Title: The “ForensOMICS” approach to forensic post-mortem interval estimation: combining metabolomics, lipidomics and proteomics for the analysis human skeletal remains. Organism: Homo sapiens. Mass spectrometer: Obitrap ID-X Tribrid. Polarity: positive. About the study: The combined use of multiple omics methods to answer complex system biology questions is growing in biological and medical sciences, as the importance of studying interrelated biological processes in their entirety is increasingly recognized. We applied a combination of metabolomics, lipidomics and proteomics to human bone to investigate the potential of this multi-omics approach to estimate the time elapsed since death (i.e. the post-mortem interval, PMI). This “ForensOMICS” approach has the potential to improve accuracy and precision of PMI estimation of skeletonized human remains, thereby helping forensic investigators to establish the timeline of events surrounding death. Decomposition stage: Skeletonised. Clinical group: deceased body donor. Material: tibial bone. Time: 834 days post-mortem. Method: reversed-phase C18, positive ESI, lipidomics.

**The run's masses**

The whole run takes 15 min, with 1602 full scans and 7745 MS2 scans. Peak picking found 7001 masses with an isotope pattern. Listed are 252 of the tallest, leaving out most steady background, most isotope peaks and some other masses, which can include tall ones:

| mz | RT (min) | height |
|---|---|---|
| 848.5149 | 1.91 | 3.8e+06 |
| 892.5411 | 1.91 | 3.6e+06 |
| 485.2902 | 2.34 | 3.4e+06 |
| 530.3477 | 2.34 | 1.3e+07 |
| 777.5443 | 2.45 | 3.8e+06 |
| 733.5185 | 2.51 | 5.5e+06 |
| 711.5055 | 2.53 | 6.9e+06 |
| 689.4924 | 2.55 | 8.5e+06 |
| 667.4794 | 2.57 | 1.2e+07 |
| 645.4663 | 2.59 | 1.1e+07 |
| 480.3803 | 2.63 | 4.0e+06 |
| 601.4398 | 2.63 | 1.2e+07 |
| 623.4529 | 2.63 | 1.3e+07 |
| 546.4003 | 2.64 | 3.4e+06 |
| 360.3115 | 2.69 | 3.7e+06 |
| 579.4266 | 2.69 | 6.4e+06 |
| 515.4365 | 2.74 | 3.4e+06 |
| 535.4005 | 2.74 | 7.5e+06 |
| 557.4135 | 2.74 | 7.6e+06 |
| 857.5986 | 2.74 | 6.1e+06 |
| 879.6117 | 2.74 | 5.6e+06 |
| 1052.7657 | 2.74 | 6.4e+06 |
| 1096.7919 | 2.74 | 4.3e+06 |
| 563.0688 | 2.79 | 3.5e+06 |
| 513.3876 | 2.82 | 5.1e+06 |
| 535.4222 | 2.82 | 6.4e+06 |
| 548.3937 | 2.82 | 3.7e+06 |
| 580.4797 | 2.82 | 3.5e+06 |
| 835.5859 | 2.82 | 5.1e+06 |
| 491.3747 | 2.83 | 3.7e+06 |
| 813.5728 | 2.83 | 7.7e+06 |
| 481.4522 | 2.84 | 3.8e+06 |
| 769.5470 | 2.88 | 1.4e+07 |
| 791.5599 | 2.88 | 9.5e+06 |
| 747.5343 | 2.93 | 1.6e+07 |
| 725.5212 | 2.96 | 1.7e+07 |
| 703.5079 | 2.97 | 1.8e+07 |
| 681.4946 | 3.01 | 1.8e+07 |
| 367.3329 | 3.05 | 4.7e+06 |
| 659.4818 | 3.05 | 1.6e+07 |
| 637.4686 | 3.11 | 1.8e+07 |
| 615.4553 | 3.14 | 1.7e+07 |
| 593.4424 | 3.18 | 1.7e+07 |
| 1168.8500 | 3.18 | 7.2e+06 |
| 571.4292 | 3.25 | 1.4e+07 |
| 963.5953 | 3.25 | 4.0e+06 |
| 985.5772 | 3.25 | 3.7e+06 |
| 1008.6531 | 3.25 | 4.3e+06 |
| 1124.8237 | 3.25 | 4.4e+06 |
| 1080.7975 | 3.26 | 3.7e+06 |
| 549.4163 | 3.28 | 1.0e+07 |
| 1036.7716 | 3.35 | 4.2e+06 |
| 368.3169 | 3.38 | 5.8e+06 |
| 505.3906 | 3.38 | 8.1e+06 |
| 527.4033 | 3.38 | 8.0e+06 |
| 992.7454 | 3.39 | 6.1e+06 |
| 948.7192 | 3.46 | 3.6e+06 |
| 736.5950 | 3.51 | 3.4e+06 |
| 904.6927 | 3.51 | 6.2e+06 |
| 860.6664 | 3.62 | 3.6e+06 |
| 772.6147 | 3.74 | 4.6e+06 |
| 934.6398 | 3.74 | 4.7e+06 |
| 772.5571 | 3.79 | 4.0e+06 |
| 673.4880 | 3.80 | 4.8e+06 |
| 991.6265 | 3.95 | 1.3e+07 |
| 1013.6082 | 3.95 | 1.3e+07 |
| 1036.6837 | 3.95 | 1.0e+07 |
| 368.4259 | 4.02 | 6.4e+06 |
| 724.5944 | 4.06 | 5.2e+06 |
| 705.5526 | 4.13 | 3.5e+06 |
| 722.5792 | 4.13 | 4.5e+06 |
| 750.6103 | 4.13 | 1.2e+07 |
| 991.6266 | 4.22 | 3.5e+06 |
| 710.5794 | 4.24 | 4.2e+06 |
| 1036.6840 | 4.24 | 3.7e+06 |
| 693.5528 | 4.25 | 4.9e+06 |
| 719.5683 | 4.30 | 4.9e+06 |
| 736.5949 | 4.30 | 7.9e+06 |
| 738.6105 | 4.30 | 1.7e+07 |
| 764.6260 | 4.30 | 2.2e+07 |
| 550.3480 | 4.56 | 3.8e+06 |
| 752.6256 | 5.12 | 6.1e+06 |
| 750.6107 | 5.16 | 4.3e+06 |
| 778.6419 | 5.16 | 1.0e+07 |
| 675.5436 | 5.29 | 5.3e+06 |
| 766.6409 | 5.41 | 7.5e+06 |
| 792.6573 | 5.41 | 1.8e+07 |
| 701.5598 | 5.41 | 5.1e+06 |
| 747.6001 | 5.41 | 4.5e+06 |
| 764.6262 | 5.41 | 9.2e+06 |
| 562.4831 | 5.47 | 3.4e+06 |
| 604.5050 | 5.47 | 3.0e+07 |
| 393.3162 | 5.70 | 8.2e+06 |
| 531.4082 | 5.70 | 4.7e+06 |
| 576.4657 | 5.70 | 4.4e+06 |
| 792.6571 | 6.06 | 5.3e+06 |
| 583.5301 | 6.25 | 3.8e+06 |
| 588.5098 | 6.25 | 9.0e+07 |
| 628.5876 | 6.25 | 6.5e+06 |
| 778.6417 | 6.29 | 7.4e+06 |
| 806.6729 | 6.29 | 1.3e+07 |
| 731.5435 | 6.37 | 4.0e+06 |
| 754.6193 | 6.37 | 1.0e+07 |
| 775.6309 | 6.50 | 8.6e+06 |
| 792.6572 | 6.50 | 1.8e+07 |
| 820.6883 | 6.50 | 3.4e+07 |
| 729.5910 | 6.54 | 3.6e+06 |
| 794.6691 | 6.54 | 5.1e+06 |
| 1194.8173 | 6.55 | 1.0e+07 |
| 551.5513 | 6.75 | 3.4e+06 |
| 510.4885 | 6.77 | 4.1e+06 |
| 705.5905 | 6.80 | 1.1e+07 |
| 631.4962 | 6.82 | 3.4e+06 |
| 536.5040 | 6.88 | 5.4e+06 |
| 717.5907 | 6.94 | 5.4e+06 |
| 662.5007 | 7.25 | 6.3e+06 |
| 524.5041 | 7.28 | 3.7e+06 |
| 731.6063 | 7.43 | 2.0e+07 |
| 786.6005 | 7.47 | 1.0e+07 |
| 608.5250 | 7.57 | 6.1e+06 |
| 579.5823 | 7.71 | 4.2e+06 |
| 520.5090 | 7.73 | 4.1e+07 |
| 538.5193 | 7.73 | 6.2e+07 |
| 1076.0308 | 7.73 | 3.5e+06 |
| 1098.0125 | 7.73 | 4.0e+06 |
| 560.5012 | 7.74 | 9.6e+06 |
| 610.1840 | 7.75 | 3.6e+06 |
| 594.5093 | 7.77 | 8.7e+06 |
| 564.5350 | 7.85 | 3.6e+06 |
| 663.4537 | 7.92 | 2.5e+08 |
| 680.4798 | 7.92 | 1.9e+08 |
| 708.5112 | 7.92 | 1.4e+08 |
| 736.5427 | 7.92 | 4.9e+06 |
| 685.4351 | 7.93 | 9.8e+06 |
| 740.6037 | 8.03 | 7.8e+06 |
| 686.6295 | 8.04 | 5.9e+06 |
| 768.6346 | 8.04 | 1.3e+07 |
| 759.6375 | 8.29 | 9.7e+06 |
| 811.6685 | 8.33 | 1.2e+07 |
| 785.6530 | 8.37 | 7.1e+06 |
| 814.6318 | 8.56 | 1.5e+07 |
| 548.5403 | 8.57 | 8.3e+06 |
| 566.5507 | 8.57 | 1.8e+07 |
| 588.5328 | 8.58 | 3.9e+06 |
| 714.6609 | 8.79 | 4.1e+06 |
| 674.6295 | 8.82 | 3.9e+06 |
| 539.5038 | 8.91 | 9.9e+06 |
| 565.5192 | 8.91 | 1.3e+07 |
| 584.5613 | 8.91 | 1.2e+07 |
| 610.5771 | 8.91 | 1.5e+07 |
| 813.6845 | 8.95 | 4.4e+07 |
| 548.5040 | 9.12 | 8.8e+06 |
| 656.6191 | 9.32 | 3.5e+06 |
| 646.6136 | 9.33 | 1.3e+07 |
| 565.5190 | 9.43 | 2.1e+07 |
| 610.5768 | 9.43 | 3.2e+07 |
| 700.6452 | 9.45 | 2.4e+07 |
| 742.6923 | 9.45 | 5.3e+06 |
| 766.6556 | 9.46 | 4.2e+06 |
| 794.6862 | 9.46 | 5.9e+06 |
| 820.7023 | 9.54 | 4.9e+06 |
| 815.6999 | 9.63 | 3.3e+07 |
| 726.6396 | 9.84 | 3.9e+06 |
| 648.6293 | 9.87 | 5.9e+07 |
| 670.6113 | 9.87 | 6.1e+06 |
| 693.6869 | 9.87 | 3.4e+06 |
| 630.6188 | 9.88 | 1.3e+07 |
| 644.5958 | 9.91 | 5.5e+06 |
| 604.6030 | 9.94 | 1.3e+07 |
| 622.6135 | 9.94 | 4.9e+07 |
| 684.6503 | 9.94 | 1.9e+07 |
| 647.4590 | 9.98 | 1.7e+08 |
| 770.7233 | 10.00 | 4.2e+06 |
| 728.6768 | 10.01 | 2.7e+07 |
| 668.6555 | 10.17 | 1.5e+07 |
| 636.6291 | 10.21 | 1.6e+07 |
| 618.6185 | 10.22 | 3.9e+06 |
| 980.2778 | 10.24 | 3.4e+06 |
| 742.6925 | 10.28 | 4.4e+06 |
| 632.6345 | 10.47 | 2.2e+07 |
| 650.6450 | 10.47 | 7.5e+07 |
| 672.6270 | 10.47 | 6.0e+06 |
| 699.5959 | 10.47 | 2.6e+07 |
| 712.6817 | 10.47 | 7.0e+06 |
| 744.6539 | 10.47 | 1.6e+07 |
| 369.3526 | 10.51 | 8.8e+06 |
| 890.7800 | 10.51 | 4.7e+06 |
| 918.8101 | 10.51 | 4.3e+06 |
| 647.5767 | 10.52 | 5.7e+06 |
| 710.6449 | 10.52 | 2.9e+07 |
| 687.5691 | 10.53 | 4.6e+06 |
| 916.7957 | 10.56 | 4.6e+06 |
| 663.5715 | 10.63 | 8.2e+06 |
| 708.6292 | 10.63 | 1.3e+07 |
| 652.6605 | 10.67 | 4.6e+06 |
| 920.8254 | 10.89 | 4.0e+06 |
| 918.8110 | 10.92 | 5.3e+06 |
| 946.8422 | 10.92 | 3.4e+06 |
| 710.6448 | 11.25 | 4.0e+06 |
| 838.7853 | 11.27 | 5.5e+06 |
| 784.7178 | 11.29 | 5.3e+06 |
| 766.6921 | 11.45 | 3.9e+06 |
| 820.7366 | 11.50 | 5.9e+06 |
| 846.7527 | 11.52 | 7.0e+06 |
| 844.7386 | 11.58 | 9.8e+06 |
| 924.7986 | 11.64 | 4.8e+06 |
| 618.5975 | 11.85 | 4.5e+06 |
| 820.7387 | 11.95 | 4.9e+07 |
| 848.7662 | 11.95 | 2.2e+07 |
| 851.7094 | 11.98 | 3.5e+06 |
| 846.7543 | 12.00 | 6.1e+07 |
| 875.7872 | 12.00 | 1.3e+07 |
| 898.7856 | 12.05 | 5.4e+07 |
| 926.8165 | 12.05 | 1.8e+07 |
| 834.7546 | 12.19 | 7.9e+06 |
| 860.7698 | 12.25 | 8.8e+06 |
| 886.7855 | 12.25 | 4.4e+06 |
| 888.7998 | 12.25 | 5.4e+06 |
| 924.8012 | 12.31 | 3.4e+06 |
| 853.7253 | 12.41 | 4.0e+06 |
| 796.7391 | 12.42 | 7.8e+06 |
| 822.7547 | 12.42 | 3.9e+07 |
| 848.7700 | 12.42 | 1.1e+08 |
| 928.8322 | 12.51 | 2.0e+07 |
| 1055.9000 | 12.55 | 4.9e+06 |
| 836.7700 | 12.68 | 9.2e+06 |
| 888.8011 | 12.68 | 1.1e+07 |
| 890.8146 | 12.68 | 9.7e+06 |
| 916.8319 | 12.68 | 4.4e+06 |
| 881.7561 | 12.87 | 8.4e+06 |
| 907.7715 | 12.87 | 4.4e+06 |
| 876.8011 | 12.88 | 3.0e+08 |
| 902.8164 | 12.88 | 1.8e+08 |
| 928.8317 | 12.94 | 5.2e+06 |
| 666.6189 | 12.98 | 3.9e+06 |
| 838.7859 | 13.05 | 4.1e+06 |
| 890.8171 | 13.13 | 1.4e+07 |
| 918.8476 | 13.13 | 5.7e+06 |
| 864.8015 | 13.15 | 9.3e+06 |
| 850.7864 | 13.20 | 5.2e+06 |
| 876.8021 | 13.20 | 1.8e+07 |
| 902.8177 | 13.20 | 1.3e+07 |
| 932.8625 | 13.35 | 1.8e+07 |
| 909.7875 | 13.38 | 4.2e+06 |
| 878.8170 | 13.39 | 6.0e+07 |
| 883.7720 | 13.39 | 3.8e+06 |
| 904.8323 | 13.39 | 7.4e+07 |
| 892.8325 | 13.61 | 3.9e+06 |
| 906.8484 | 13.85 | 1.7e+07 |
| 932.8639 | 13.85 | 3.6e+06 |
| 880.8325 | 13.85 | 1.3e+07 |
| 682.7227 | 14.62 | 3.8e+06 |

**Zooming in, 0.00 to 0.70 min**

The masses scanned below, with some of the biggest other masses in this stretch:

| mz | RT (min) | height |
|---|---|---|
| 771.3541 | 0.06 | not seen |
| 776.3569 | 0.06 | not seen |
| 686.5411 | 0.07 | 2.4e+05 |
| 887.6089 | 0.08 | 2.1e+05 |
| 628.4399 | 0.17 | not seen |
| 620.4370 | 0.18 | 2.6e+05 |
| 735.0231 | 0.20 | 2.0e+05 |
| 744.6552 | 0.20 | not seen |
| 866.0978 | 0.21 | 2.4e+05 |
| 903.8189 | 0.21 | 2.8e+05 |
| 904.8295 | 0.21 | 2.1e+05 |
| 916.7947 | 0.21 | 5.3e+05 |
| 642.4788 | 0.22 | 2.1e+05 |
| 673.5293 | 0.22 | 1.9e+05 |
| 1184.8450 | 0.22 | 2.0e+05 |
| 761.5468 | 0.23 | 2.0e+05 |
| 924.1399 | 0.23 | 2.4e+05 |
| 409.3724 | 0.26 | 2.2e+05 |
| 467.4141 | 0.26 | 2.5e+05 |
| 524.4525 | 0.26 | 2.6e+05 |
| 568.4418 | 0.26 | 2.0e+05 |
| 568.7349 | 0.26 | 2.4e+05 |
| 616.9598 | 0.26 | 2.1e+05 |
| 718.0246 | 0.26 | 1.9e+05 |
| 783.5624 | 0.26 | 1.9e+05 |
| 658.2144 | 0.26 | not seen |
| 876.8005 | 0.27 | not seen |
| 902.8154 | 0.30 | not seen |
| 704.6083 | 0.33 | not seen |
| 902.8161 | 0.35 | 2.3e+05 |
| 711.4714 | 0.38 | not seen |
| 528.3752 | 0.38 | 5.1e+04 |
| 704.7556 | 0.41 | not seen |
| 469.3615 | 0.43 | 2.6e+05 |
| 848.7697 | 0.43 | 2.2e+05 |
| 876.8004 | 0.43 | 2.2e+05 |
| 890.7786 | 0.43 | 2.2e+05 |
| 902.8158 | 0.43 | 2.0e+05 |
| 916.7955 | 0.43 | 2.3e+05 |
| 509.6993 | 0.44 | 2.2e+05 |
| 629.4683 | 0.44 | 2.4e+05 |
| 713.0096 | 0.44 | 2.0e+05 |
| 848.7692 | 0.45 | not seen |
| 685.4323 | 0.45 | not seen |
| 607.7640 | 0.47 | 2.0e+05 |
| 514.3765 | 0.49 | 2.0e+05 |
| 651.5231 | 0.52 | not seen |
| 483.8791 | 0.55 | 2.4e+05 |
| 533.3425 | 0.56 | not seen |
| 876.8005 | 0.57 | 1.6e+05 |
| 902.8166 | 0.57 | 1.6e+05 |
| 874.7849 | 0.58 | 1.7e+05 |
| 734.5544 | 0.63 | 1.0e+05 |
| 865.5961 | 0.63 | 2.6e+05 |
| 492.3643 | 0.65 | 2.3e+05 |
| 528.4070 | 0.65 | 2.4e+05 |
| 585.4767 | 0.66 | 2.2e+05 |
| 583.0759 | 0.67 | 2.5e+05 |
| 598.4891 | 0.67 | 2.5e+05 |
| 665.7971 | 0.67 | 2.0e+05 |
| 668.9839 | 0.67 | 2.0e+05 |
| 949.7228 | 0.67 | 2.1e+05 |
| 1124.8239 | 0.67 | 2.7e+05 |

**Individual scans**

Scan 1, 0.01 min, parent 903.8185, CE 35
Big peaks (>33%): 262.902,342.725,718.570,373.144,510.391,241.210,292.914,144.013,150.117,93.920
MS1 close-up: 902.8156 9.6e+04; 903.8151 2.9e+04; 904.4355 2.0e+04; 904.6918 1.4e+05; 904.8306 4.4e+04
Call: Tentative composition C57H108NO6+. The selected precursor is its M+1 isotope peak.

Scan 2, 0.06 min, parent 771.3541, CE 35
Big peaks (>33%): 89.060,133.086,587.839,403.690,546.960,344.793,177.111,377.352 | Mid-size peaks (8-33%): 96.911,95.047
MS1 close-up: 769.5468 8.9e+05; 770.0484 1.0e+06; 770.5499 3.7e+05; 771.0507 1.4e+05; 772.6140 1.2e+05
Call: By mass alone: 89.060 C4H9O2+. Often a marker: 89.060 (polyethylene glycol unit); isomers are possible.

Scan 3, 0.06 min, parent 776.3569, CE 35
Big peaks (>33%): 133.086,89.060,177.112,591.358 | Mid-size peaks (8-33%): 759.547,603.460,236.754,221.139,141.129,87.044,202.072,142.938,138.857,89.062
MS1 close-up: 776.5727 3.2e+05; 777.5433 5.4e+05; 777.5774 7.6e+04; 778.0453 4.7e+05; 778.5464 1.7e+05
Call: By mass alone: 89.060 C4H9O2+, 87.044 C4H7O2+. Often a marker: 89.060 (polyethylene glycol unit); isomers are possible.

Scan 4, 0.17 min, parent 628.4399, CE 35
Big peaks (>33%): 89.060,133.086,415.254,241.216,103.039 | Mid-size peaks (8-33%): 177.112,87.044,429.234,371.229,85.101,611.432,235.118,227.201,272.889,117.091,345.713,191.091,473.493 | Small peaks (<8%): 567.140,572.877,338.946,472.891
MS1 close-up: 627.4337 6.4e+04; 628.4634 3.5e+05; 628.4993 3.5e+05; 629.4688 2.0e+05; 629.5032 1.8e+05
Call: Formula candidates: C32H63NNaO9+ 0.10. By mass alone: 117.091 C6H13O2+, 103.039 C4H7O3+, 89.060 C4H9O2+, 87.044 C4H7O2+, 85.101 C6H13+. Often a marker: 89.060 (polyethylene glycol unit); isomers are possible.

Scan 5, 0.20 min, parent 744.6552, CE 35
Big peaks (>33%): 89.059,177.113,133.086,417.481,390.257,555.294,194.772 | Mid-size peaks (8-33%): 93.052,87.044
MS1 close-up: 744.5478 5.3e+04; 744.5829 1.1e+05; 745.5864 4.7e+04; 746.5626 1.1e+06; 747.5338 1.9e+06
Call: By mass alone: 89.059 C4H9O2+, 87.044 C4H7O2+. Often a marker: 89.059 (polyethylene glycol unit); isomers are possible.

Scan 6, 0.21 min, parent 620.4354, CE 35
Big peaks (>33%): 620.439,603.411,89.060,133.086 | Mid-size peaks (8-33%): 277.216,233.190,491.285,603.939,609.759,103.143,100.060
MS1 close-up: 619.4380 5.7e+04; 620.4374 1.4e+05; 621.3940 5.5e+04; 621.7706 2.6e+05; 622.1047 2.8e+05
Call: C32H62NO10+; most likely C32H58O10 as [M+NH4]+. No structure assigned. Confidence 0.93.
Annotated peaks: 620.439 precursor; 603.411 C32H59O10+ loss of NH3; 491.285 C24H43O10+; 277.216 C18H29O2+; 233.190 C16H25O+; 89.060 C4H9O2+
Candidates for C32H58O10 [M+NH4]+, with the chance of each: Igepal CA, CC(C)(C)CC(C)(C)c1ccc(OCCOCCOCCOCCOCCOCCOCCOCCOCCO)cc1, p=35%; CCCCCCCCc1ccc(OCCOCCOCCOCCOCCOCCOCCOCCOCCO)cc1, p=17%; CCCCCCCCc1ccccc1OCCOCCOCCOCCOCCOCCOCCOCCOCCO, p=3%; something else, p=45%

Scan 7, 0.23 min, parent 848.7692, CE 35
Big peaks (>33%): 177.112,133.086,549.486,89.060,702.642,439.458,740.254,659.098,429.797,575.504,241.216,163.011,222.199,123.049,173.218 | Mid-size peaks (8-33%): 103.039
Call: Composition C53H102NO6+; not identified further. Confidence 0.96.
Annotated peaks: 575.504 C37H67O4+; 549.486 C35H65O4+; 241.216 C15H29O2+; 103.039 C4H7O3+

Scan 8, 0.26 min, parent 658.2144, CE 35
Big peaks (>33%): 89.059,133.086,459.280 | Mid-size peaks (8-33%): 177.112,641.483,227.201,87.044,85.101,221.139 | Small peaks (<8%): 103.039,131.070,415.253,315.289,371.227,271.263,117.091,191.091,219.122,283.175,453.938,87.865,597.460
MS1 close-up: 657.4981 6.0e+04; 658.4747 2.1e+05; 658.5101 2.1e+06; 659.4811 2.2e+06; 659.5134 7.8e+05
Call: By mass alone: 131.070 C6H11O3+, 103.039 C4H7O3+, 89.059 C4H9O2+, 87.044 C4H7O2+, 85.101 C6H13+. Often a marker: 89.059 (polyethylene glycol unit); isomers are possible.

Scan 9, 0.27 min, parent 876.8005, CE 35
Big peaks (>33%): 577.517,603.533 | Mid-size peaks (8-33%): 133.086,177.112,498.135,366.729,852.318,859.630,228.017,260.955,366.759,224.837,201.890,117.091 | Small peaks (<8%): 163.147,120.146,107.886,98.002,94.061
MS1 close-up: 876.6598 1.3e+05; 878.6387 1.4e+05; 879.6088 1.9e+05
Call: [M+NH4]+ of TG 52:2, C55H102O6 (rule-based lipid annotation).
Annotated peaks: 603.533 C39H71O4+; 577.517 C37H69O4+; 163.147 C12H19+; 117.091 C6H13O2+

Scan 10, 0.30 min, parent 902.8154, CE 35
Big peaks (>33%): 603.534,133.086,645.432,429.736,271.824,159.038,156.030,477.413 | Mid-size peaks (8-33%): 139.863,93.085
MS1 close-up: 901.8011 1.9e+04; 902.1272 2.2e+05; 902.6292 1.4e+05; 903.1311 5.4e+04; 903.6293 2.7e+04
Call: [M+NH4]+ of TG 54:3, C57H104O6 (rule-based lipid annotation).
Annotated peaks: 603.534 C39H71O4+; 477.413 C27H57O6+

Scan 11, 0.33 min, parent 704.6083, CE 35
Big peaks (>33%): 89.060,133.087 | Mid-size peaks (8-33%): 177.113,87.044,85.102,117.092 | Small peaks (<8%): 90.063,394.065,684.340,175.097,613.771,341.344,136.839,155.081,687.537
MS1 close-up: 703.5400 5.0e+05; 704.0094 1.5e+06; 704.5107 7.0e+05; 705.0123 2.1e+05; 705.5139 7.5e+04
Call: By mass alone: 89.060 C4H9O2+, 87.044 C4H7O2+, 85.102 C6H13+. Often a marker: 89.060 (polyethylene glycol unit); isomers are possible.

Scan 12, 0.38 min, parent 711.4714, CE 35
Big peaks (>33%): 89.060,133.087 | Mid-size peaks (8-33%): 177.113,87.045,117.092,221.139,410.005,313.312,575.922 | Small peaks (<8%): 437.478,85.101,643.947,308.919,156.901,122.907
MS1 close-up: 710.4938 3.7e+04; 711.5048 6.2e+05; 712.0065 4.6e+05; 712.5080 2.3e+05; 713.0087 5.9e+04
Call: By mass alone: 89.060 C4H9O2+, 87.045 C4H7O2+, 85.101 C6H13+. Often a marker: 89.060 (polyethylene glycol unit); isomers are possible.

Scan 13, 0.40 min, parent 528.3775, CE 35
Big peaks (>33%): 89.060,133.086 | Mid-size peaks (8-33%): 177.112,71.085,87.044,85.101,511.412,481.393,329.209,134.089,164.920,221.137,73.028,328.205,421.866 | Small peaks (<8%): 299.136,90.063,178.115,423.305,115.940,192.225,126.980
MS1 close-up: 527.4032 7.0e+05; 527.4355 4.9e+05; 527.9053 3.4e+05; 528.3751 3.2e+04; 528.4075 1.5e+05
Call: By mass alone: 89.060 C4H9O2+, 87.044 C4H7O2+, 85.101 C6H13+, 73.028 C3H5O2+, 71.085 C5H11+. Often a marker: 89.060 (polyethylene glycol unit); isomers are possible. The spectrum may be mixed.

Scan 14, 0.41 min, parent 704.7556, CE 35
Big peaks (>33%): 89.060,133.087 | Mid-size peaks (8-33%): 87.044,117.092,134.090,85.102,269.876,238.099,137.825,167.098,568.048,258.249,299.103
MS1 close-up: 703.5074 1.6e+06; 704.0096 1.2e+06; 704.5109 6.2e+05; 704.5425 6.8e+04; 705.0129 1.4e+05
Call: By mass alone: 89.060 C4H9O2+, 87.044 C4H7O2+, 85.102 C6H13+. Often a marker: 89.060 (polyethylene glycol unit); isomers are possible.

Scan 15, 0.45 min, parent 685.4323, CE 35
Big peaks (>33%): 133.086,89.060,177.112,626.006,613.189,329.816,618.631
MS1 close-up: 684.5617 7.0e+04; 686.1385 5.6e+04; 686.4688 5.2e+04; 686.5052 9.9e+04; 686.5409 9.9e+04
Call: Tentative composition C42H63NaO4P+. This ion alone may not settle the call.

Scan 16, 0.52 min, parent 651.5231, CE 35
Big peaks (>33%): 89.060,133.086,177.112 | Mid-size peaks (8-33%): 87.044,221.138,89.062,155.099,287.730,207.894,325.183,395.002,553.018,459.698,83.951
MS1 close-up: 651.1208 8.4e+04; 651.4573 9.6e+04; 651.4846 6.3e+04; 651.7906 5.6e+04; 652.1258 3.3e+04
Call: By mass alone: 89.060 C4H9O2+, 87.044 C4H7O2+. Often a marker: 89.060 (polyethylene glycol unit); isomers are possible.

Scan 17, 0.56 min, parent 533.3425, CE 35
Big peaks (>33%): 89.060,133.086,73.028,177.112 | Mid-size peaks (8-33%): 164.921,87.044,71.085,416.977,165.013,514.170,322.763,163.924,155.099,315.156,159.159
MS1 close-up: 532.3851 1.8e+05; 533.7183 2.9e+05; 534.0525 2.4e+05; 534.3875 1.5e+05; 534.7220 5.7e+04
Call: Formula candidates: C26H49N2O9+ 0.17. By mass alone: 89.060 C4H9O2+, 87.044 C4H7O2+, 73.028 C3H5O2+, 71.085 C5H11+. Often a marker: 89.060 (polyethylene glycol unit); isomers are possible.

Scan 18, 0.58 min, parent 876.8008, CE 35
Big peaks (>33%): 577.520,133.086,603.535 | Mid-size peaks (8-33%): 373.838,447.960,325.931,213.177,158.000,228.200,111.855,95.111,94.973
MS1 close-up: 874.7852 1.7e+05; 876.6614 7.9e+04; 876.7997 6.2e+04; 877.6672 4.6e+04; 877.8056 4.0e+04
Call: Tentative composition C55H106NO6+.
Annotated peaks: 603.535 C39H71O4+; 577.520 C37H69O4+

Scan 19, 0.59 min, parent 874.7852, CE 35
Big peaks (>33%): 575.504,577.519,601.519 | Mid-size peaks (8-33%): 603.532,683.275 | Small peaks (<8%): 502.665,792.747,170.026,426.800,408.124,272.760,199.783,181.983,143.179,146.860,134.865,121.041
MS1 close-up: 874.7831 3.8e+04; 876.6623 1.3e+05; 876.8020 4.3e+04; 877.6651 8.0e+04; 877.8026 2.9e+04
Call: Level 3: TG 52:3 | C55H100O6 | [M+NH4]+. Only the total of carbons and double bonds is known.
Annotated peaks: 603.532 C39H71O4+; 601.519 C39H69O4+; 577.519 C37H69O4+; 575.504 C37H67O4+; 143.179 C10H23+

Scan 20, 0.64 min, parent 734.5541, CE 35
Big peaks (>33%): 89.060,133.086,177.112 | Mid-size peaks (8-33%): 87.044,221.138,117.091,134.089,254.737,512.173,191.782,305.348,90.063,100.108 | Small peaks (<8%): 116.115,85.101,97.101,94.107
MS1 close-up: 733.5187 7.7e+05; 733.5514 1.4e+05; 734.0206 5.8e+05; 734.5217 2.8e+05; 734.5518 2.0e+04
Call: By mass alone: 117.091 C6H13O2+, 97.101 C7H13+, 89.060 C4H9O2+, 87.044 C4H7O2+, 85.101 C6H13+. Often a marker: 89.060 (polyethylene glycol unit); isomers are possible. The spectrum may be mixed.

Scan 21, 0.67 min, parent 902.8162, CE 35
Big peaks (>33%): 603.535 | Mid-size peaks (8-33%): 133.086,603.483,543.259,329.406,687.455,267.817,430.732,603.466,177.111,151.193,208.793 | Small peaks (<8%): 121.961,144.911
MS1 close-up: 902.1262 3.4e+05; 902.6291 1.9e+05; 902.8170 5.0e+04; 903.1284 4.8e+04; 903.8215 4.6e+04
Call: Tentative composition C57H108NO6+.
Annotated peaks: 603.535 C39H71O4+; 603.483 C37H65NO5+•

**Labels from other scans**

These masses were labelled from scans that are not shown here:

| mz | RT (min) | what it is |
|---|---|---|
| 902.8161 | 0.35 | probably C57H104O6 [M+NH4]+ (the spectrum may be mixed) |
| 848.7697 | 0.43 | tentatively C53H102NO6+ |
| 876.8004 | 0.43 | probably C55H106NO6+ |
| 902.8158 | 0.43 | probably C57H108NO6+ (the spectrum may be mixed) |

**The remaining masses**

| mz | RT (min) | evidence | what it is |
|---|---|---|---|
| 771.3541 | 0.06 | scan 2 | unknown |
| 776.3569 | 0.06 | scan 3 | unknown |
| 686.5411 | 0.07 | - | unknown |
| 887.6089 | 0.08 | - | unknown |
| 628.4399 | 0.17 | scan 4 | unknown |
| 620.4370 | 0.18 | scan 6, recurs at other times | probably C32H58O10 [M+NH4]+ (perhaps background, or a peak's tail) |
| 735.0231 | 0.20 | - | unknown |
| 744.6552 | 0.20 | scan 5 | unknown |
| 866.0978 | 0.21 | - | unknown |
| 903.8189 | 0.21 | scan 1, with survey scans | probably an isotope peak of 902.8162 |
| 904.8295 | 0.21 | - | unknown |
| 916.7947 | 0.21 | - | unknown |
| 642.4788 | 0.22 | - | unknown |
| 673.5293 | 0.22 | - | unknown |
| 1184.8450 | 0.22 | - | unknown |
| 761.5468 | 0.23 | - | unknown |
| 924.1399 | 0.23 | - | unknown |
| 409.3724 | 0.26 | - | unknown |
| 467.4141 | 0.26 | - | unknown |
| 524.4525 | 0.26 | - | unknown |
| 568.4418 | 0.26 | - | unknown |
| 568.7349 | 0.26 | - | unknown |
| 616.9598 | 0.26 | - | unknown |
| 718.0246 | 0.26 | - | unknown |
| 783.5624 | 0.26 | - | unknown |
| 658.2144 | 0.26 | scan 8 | unknown |
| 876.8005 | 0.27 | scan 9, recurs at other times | TG 52:2, C55H102O6 [M+NH4]+ (not in the survey scan, so doubtful) (perhaps background, or a peak's tail) |
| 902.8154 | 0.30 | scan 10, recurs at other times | TG 54:3, C57H104O6 [M+NH4]+ (not in the survey scan, so doubtful) (perhaps background, or a peak's tail) |
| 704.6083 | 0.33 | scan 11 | unknown |
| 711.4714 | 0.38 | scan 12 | unknown |
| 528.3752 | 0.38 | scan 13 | unknown |
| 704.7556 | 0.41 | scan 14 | unknown |
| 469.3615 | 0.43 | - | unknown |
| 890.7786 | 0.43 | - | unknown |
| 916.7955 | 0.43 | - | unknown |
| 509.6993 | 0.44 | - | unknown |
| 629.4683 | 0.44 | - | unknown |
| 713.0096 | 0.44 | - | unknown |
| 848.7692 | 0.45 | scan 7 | C53H102NO6+ (not in the survey scan, so doubtful) |
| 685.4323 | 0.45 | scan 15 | tentatively C42H63NaO4P+ (not in the survey scan, so doubtful) |
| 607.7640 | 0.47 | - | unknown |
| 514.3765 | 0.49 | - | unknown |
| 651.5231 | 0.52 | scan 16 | unknown |
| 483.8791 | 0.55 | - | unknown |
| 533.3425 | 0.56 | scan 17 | unknown |
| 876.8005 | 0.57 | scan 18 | tentatively C55H106NO6+ |
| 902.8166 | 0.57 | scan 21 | tentatively C57H108NO6+ |
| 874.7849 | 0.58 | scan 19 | TG 52:3, C55H100O6 [M+NH4]+ |
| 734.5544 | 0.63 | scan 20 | unknown |
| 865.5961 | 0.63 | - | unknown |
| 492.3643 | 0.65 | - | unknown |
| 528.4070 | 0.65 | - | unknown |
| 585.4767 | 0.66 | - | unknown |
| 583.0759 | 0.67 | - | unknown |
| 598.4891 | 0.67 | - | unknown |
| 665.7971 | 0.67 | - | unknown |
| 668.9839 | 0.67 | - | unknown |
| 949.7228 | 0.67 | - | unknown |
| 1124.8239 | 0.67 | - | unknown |